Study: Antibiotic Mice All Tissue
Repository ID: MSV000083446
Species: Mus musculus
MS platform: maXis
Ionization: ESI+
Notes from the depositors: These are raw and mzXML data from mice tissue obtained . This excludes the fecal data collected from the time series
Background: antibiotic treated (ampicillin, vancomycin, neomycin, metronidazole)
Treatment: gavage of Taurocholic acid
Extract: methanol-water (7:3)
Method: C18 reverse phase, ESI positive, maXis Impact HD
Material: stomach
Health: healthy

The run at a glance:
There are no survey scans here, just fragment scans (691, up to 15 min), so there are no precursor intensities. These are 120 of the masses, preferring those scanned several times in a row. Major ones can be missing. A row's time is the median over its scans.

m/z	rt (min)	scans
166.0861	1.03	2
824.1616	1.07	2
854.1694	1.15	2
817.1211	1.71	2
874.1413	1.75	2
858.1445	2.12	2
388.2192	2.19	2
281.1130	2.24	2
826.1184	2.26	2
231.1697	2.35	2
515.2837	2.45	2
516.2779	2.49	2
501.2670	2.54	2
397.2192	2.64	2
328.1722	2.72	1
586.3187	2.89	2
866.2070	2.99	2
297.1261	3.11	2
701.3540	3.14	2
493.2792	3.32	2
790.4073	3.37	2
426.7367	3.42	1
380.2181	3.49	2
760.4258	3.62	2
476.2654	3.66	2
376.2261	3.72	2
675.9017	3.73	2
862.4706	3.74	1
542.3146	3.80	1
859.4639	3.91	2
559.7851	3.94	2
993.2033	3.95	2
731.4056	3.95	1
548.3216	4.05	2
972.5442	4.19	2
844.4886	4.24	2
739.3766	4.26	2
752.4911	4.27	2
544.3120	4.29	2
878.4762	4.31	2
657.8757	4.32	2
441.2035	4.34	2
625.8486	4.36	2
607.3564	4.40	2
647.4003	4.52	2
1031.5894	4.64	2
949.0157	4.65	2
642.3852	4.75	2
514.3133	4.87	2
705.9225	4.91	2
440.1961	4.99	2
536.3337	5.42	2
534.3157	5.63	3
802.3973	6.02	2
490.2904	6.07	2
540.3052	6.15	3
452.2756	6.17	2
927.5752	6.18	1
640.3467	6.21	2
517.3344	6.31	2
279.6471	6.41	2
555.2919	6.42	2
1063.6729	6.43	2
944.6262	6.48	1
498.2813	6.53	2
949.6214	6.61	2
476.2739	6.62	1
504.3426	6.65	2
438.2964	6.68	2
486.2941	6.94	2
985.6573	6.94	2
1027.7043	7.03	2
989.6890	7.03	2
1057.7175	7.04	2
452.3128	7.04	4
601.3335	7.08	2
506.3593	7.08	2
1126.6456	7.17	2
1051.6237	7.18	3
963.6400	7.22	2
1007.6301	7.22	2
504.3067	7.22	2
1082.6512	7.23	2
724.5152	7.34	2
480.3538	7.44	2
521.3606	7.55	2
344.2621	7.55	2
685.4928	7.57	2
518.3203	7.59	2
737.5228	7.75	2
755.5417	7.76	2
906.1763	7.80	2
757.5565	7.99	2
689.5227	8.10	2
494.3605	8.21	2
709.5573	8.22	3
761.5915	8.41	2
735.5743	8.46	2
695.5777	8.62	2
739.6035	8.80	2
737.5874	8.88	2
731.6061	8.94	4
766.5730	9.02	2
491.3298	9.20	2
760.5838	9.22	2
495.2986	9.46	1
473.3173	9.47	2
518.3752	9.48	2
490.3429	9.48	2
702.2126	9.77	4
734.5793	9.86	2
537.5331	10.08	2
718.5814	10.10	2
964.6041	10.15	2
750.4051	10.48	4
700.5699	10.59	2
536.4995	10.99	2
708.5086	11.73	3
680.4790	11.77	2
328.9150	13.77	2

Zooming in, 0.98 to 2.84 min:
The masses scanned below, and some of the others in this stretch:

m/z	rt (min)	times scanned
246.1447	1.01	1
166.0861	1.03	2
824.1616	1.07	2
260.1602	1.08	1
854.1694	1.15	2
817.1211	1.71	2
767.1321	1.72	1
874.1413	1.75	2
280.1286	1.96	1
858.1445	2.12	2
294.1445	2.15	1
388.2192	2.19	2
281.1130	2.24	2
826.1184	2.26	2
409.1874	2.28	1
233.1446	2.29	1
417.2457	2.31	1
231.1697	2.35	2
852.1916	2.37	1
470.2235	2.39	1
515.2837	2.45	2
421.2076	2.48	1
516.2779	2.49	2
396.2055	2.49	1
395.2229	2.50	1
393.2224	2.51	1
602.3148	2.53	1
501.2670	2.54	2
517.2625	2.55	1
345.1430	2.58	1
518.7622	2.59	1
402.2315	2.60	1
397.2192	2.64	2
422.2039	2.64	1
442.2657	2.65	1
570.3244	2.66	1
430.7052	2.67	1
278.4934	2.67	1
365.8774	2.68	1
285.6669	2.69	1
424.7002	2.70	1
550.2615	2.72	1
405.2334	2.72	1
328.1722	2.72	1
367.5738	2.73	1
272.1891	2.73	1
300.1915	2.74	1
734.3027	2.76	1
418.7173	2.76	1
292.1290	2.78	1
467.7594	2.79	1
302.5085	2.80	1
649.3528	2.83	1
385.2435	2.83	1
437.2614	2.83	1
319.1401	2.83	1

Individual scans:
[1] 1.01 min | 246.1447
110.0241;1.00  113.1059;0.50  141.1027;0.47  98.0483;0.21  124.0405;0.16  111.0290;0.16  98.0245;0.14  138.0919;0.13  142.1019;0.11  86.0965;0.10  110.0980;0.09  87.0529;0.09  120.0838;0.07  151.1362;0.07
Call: C10H20N3O4+; most likely C10H19N3O4 as [M+H]+. No structure assigned. Confidence 0.89. Class: Carboxylic acids and derivatives. This scan alone may not settle the call.
Ranked candidates for C10H19N3O4 [M+H]+: Asn-Leu, CC(C)CC(NC(=O)C(N)CC(N)=O)C(=O)O 0.25; not listed 0.75
Peaks: 86.0965 C5H12N+; 98.0245 C4H4NO2+; 110.0241 C5H4NO2+; 138.0919 C8H12NO+; 141.1027 C7H13N2O+

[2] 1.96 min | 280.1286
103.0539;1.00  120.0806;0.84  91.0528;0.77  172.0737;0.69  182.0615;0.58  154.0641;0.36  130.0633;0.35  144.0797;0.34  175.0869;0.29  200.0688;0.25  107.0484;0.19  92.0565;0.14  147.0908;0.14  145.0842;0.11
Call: Low-mass fragments fit 120.0806 C8H10N+, 103.0539 C8H7+. No formula scored well. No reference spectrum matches.

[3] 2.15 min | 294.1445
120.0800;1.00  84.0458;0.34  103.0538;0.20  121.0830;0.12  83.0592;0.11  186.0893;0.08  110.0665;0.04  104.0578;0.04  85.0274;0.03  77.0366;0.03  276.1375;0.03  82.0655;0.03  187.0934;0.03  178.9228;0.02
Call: [M+H]+ of C14H19N3O4; a weak lead is Gln-Phe, NC(=O)CCC(N)C(=O)NC(Cc1ccccc1)C(=O)O or something close to it. Confidence 0.67. Class: Carboxylic acids and derivatives.
Peaks: 83.0592 C4H7N2+; 103.0538 C8H7+; 120.0800 C8H10N+

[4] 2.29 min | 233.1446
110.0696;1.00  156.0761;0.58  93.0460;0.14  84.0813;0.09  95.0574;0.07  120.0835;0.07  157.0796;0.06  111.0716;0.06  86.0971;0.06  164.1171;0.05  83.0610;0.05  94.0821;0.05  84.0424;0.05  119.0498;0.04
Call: Low-mass fragments fit 86.0971 C5H12N+, 84.0813 C5H10N+. No formula scored well. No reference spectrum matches.

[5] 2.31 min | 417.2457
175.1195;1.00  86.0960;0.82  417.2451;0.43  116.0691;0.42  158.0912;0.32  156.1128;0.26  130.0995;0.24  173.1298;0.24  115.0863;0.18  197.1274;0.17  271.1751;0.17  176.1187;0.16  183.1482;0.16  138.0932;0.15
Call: C17H33N6O6+; most likely C17H32N6O6 as [M+H]+. No structure assigned. Confidence 0.88. Class: Polypeptides.
Peaks: 86.0960 C5H12N+; 115.0863 C5H11N2O+; 156.1128 C7H14N3O+; 158.0912 C6H12N3O2+; 175.1195 C6H15N4O2+; 176.1187 C10H14N3+; 183.1482 C10H19N2O+; 197.1274 C10H17N2O2+; 271.1751 C12H23N4O3+; 417.2451 precursor

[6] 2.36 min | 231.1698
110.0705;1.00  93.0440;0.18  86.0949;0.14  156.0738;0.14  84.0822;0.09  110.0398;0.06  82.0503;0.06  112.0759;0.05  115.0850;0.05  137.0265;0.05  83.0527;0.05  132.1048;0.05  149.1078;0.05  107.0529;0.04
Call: Best ion formula, uncertain: C11H23N2O3+. This spectrum alone may not be enough to confirm it. Much of the strong signal is not assigned to this ion.

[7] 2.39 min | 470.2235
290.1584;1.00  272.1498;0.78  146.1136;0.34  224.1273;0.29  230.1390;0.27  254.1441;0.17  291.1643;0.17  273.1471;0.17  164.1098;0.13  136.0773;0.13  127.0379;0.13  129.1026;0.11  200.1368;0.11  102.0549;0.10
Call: Losses from the precursor: C6H12O6 to 290.1584. Low-mass fragments fit 129.1026 C6H13N2O+, 102.0549 C4H8NO2+. No formula scored well. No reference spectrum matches.

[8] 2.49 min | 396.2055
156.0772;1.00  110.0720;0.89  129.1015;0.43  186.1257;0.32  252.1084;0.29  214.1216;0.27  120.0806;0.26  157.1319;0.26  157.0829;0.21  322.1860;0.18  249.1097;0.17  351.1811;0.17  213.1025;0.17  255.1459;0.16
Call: Low-mass fragments fit 120.0806 C8H10N+. No formula scored well. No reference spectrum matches.

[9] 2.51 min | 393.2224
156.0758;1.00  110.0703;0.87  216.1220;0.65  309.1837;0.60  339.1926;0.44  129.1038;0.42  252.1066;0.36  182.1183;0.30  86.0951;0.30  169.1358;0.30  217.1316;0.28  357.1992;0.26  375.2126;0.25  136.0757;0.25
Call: Losses from the precursor: H2O to 375.2126, 2 H2O to 357.1992, 3 H2O to 339.1926. Low-mass fragments fit 86.0951 C5H12N+. No formula scored well. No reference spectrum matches.

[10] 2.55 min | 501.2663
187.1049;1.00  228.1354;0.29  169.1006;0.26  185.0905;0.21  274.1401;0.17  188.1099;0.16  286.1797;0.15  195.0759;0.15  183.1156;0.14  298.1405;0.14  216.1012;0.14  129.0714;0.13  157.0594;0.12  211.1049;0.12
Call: Best ion formula, uncertain: C21H37N6O8+. This spectrum alone may not be enough to confirm it. Confidence 0.76.
Peaks: 169.1006 C13H13+; 183.1156 C14H15+; 195.0759 C9H11N2O3+; 216.1012 C13H14NO2+; 274.1401 C11H20N3O5+; 286.1797 C18H24NO2+; 298.1405 C13H20N3O5+

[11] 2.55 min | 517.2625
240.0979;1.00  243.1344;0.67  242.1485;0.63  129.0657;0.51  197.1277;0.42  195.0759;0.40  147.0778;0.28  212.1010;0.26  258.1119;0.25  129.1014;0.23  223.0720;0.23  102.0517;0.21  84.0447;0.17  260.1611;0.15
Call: Low-mass fragments fit 84.0447 C4H6NO+. No formula scored well. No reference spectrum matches.

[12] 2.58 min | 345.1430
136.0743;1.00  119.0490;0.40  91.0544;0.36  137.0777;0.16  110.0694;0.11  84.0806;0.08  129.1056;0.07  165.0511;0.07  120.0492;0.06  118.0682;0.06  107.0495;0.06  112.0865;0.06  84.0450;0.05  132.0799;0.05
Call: [M+H]+ of C18H20N2O5; a weak lead is Tyr-Tyr, NC(Cc1ccc(O)cc1)C(=O)NC(Cc1ccc(O)cc1)C(=O)O or something close to it. Confidence 0.64. Class: Carboxylic acids and derivatives.
Peaks: 84.0450 C4H6NO+; 84.0806 C5H10N+; 91.0544 C7H7+; 107.0495 C7H7O+; 119.0490 C8H7O+; 132.0799 C9H10N+; 136.0743 C8H10NO+; 165.0511 C4H9N2O5+

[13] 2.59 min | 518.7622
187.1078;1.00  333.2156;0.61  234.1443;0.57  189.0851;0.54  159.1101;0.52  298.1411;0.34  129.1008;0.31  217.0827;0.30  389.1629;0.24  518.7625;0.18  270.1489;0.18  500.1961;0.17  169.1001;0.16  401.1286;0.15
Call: No formula scored well. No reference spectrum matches.

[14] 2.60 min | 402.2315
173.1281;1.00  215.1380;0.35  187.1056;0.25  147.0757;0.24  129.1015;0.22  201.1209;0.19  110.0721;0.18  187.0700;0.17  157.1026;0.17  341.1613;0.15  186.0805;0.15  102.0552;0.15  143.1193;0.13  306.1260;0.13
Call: Low-mass fragments fit 147.0757 C5H11N2O3+, 102.0552 C4H8NO2+. No formula scored well. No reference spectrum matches.

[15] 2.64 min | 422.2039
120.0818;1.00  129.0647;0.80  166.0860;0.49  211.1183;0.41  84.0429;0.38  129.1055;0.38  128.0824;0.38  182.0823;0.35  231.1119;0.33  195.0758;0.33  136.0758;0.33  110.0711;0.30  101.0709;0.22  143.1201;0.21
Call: Best ion formula, uncertain: C19H28N5O6+. Confidence 0.59.
Ranked candidates for C19H27N5O6 [M+H]+: Gln-Gln-Phe, NC(=O)CCC(N)C(=O)NC(CCC(N)=O)C(=O)NC(Cc1ccccc1)C(=O)O 0.34; not listed 0.66
Peaks: 101.0709 C4H9N2O+; 110.0711 C5H8N3+; 120.0818 C8H10N+; 128.0824 C5H10N3O+; 129.0647 C5H9N2O2+; 136.0758 C8H10NO+; 166.0860 C9H12NO2+; 182.0823 C9H12NO3+; 195.0758 C9H11N2O3+; 231.1119 C13H15N2O2+

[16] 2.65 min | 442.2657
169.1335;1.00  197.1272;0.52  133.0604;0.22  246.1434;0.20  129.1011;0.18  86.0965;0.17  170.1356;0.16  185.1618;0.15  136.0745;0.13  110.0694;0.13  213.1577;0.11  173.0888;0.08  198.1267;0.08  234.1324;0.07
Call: Best ion formula, uncertain: C20H36N5O6+. Confidence 0.54.
Peaks: 86.0965 C5H12N+; 129.1011 C6H13N2O+; 133.0604 C4H9N2O3+; 136.0745 C8H10NO+; 169.1335 C9H17N2O+; 197.1272 C10H17N2O2+; 198.1267 C14H16N+; 234.1324 C10H20NO5+; 246.1434 C10H20N3O4+

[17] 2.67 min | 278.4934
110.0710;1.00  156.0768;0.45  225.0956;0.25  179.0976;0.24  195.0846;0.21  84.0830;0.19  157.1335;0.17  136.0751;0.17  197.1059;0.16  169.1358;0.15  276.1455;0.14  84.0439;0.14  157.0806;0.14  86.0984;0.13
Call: No formula scored well. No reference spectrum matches.

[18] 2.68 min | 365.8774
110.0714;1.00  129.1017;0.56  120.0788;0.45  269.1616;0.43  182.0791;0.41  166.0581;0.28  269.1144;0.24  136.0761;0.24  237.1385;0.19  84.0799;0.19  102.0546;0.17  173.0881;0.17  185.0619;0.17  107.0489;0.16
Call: Low-mass fragments fit 136.0761 C8H10NO+, 102.0546 C4H8NO2+, 84.0799 C5H10N+. No formula scored well. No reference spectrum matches.

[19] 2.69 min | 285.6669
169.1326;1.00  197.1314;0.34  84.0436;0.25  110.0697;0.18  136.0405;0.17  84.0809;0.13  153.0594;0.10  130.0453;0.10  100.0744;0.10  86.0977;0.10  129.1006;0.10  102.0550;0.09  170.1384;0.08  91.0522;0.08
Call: Low-mass fragments fit 84.0809 C5H10N+. No formula scored well. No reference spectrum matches.

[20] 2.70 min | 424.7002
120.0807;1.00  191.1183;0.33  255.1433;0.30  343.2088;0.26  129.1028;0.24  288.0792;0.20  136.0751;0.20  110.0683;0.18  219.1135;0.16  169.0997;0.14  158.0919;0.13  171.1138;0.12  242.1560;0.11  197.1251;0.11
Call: Low-mass fragments fit 129.1028 C6H13N2O+, 120.0807 C8H10N+. No formula scored well. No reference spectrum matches.

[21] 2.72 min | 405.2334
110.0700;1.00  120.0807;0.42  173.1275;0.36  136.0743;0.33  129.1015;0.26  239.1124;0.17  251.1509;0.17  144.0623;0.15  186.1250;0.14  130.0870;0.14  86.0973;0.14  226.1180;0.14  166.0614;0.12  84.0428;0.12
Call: Low-mass fragments fit 130.0870 C6H12NO2+, 120.0807 C8H10N+, 86.0973 C5H12N+. No formula scored well. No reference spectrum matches.

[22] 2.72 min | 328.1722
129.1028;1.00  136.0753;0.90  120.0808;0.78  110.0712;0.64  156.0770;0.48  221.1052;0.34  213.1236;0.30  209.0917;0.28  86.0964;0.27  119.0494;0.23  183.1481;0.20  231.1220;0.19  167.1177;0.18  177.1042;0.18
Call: Low-mass fragments fit 129.1028 C6H13N2O+, 120.0808 C8H10N+, 86.0964 C5H12N+. No formula scored well. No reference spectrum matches.

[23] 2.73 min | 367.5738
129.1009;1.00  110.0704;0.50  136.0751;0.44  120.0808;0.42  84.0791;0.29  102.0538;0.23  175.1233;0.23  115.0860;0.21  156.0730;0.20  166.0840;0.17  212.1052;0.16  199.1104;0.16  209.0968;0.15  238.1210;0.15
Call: Low-mass fragments fit 120.0808 C8H10N+, 115.0860 C5H11N2O+, 102.0538 C4H8NO2+. No formula scored well. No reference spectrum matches.

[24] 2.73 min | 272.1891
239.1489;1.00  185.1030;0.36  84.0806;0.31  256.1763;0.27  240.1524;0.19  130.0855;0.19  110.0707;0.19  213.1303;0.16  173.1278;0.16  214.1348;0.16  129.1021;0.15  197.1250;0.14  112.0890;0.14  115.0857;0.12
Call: Low-mass fragments fit 84.0806 C5H10N+. No formula scored well. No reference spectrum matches.

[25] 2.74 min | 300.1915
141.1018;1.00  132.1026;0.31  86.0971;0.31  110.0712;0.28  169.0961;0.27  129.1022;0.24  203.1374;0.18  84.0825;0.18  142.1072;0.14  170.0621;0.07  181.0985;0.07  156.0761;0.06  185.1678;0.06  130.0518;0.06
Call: Best ion formula, uncertain: C14H26N3O4+. Confidence 0.54. Class: Carboxylic acids and derivatives.
Ranked candidates for C14H25N3O4 [M+H]+: Pro-Ala-Ile, CCC(C)C(NC(=O)C(C)NC(=O)C1CCCN1)C(=O)O 0.34; not listed 0.66
Peaks: 86.0971 C5H12N+; 110.0712 C5H8N3+; 129.1022 C6H13N2O+; 132.1026 C6H14NO2+; 141.1018 C7H13N2O+; 156.0761 C6H10N3O2+; 169.0961 C8H13N2O2+; 203.1374 C9H19N2O3+ loss of C5H7NO

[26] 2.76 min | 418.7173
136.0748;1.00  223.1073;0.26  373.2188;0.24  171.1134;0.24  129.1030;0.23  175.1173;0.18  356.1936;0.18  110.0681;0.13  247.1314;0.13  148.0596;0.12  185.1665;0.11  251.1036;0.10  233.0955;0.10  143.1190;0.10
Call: Low-mass fragments fit 129.1030 C6H13N2O+. No formula scored well. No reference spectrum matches.

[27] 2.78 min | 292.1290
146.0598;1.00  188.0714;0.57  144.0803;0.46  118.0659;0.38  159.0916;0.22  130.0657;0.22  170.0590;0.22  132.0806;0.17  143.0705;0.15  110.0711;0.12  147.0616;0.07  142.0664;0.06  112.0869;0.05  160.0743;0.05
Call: [M+H]+ of C14H17N3O4; a weak lead is NC(CO)C(=O)NC(Cc1c[nH]c2ccccc12)C(=O)O or something close to it. Confidence 0.65. Class: Carboxylic acids and derivatives.
Peaks: 110.0711 C5H8N3+; 112.0869 C5H10N3+; 118.0659 C8H8N+; 130.0657 C9H8N+; 132.0806 C9H10N+; 143.0705 C7H11O3+; 144.0803 C10H10N+; 146.0598 C9H8NO+; 159.0916 C10H11N2+; 160.0743 C10H10NO+; 170.0590 C11H8NO+; 188.0714 C11H10NO2+

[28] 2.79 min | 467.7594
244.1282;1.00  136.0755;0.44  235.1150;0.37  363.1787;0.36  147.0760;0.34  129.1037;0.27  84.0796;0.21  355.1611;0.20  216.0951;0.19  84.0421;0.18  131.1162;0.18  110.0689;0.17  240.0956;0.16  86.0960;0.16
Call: Low-mass fragments fit 86.0960 C5H12N+, 84.0796 C5H10N+. No formula scored well. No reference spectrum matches.

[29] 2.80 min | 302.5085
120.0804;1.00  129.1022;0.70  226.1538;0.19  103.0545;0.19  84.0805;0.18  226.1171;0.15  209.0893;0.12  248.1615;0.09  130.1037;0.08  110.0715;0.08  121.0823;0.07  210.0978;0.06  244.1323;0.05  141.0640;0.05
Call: Low-mass fragments fit 84.0805 C5H10N+. No formula scored well. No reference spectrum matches.

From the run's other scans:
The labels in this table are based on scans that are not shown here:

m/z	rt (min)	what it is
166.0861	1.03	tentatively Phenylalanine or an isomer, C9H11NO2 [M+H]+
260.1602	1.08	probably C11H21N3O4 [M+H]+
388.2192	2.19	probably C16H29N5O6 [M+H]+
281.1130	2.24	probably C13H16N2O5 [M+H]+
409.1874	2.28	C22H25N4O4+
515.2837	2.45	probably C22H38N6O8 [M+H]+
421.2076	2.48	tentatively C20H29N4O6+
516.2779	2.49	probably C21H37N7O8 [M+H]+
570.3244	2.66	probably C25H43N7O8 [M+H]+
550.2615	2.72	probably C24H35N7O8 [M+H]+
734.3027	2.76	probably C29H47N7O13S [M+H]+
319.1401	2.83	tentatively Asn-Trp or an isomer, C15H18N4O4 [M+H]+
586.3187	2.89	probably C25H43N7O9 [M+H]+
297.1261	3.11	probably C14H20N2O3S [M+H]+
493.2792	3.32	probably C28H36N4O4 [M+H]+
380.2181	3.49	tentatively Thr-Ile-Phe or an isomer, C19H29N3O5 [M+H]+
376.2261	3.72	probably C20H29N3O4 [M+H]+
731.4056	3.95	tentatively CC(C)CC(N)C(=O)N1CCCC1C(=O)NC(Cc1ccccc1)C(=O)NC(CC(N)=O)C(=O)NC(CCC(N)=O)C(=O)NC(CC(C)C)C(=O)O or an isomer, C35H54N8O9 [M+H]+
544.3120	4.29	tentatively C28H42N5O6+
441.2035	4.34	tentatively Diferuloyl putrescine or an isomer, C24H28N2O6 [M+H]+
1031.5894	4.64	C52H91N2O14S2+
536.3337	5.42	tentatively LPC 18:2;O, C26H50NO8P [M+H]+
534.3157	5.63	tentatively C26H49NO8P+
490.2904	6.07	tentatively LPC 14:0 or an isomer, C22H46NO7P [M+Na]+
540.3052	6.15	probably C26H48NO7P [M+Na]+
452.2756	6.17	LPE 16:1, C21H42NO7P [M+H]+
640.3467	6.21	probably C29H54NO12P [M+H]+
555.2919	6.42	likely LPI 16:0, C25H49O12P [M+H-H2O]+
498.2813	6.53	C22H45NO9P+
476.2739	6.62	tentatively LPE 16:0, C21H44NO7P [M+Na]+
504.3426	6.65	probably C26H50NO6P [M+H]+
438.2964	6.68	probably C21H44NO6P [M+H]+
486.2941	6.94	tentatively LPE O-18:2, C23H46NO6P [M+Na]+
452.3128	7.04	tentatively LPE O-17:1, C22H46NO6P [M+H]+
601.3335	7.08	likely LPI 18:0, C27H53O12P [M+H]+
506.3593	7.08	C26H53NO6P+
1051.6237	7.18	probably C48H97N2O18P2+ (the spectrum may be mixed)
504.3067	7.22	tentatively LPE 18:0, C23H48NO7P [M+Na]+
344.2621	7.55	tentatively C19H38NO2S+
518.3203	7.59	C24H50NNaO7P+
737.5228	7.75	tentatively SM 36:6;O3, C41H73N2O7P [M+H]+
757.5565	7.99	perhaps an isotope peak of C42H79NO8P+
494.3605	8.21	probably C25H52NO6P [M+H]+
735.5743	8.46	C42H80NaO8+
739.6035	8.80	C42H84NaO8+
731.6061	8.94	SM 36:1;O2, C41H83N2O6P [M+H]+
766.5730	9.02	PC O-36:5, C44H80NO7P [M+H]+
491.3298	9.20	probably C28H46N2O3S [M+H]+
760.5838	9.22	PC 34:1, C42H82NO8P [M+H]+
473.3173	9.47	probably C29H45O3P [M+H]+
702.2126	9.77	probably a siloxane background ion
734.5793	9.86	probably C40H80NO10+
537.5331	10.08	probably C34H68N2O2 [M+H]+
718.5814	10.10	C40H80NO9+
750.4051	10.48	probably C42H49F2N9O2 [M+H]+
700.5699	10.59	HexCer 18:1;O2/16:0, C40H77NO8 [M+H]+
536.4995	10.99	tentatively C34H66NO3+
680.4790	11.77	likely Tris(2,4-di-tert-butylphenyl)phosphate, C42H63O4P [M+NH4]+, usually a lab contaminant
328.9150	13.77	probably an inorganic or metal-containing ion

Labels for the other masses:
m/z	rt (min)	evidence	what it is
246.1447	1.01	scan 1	probably C10H19N3O4 [M+H]+
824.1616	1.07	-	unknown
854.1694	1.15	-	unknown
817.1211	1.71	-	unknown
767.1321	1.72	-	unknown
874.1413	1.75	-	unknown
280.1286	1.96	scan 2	unknown
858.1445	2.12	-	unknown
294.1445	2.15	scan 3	tentatively Gln-Phe or an isomer, C14H19N3O4 [M+H]+
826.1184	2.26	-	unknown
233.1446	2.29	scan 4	unknown
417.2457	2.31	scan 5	probably C17H32N6O6 [M+H]+
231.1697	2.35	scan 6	tentatively C11H23N2O3+ (the spectrum may be mixed)
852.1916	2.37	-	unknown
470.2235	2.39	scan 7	unknown
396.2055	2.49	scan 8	unknown
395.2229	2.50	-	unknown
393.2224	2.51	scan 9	unknown
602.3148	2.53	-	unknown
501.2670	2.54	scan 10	tentatively C21H37N6O8+
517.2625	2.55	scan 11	unknown
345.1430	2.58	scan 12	tentatively Tyr-Tyr or an isomer, C18H20N2O5 [M+H]+
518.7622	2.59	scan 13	unknown
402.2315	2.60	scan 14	unknown
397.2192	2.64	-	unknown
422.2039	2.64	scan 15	tentatively C19H28N5O6+
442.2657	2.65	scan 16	tentatively C20H36N5O6+
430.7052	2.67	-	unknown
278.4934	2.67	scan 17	unknown
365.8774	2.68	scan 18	unknown
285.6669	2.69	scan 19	unknown
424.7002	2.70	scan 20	unknown
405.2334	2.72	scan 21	unknown
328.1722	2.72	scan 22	unknown
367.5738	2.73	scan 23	unknown
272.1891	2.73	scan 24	unknown
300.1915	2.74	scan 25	tentatively C14H26N3O4+
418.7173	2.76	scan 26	unknown
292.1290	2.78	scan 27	tentatively NC(CO)C(=O)NC(Cc1c[nH]c2ccccc12)C(=O)O or an isomer, C14H17N3O4 [M+H]+
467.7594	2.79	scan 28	unknown
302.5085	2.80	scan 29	unknown
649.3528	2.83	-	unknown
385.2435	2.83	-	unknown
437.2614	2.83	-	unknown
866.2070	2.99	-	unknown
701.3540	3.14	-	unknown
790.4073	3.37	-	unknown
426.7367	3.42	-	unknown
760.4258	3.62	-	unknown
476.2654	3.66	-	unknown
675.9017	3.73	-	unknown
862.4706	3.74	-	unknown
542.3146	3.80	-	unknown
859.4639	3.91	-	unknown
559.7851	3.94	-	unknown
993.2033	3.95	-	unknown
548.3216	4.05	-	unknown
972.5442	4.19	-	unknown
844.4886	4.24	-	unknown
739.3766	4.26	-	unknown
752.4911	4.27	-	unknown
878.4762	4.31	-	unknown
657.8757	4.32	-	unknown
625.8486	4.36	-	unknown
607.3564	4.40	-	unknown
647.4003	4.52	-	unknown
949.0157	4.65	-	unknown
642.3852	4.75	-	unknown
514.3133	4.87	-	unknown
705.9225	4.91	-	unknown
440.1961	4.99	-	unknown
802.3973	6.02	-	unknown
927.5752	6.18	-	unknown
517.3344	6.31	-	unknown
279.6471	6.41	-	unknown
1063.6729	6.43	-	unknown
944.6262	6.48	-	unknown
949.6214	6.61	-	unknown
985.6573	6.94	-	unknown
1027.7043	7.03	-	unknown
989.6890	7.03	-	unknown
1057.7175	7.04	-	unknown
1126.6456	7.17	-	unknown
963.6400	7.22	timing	probably [2M+H]+ of the molecule that gives 504.3067 (tentatively LPE 18:0)
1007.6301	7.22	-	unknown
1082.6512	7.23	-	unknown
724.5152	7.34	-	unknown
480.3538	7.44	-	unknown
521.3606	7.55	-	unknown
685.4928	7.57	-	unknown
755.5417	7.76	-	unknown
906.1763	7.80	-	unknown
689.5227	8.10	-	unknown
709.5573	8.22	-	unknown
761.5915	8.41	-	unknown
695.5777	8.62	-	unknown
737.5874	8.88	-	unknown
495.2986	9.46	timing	probably [M+Na]+ of the molecule that gives 473.3173 (C29H45O3P)
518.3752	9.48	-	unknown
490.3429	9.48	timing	probably [M+NH4]+ of the molecule that gives 473.3173 (C29H45O3P)
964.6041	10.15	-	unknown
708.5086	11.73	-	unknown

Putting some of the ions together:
- At 7.22 min, 2 masses probably come from one molecule, tentatively LPE 18:0 (C23H48NO7P): 504.3067 [M+Na]+ and 963.6400 [2M+H]+.
- At 9.47 min, 3 masses probably come from one molecule, C29H45O3P: 473.3173 [M+H]+, 495.2986 [M+Na]+ and 490.3429 [M+NH4]+.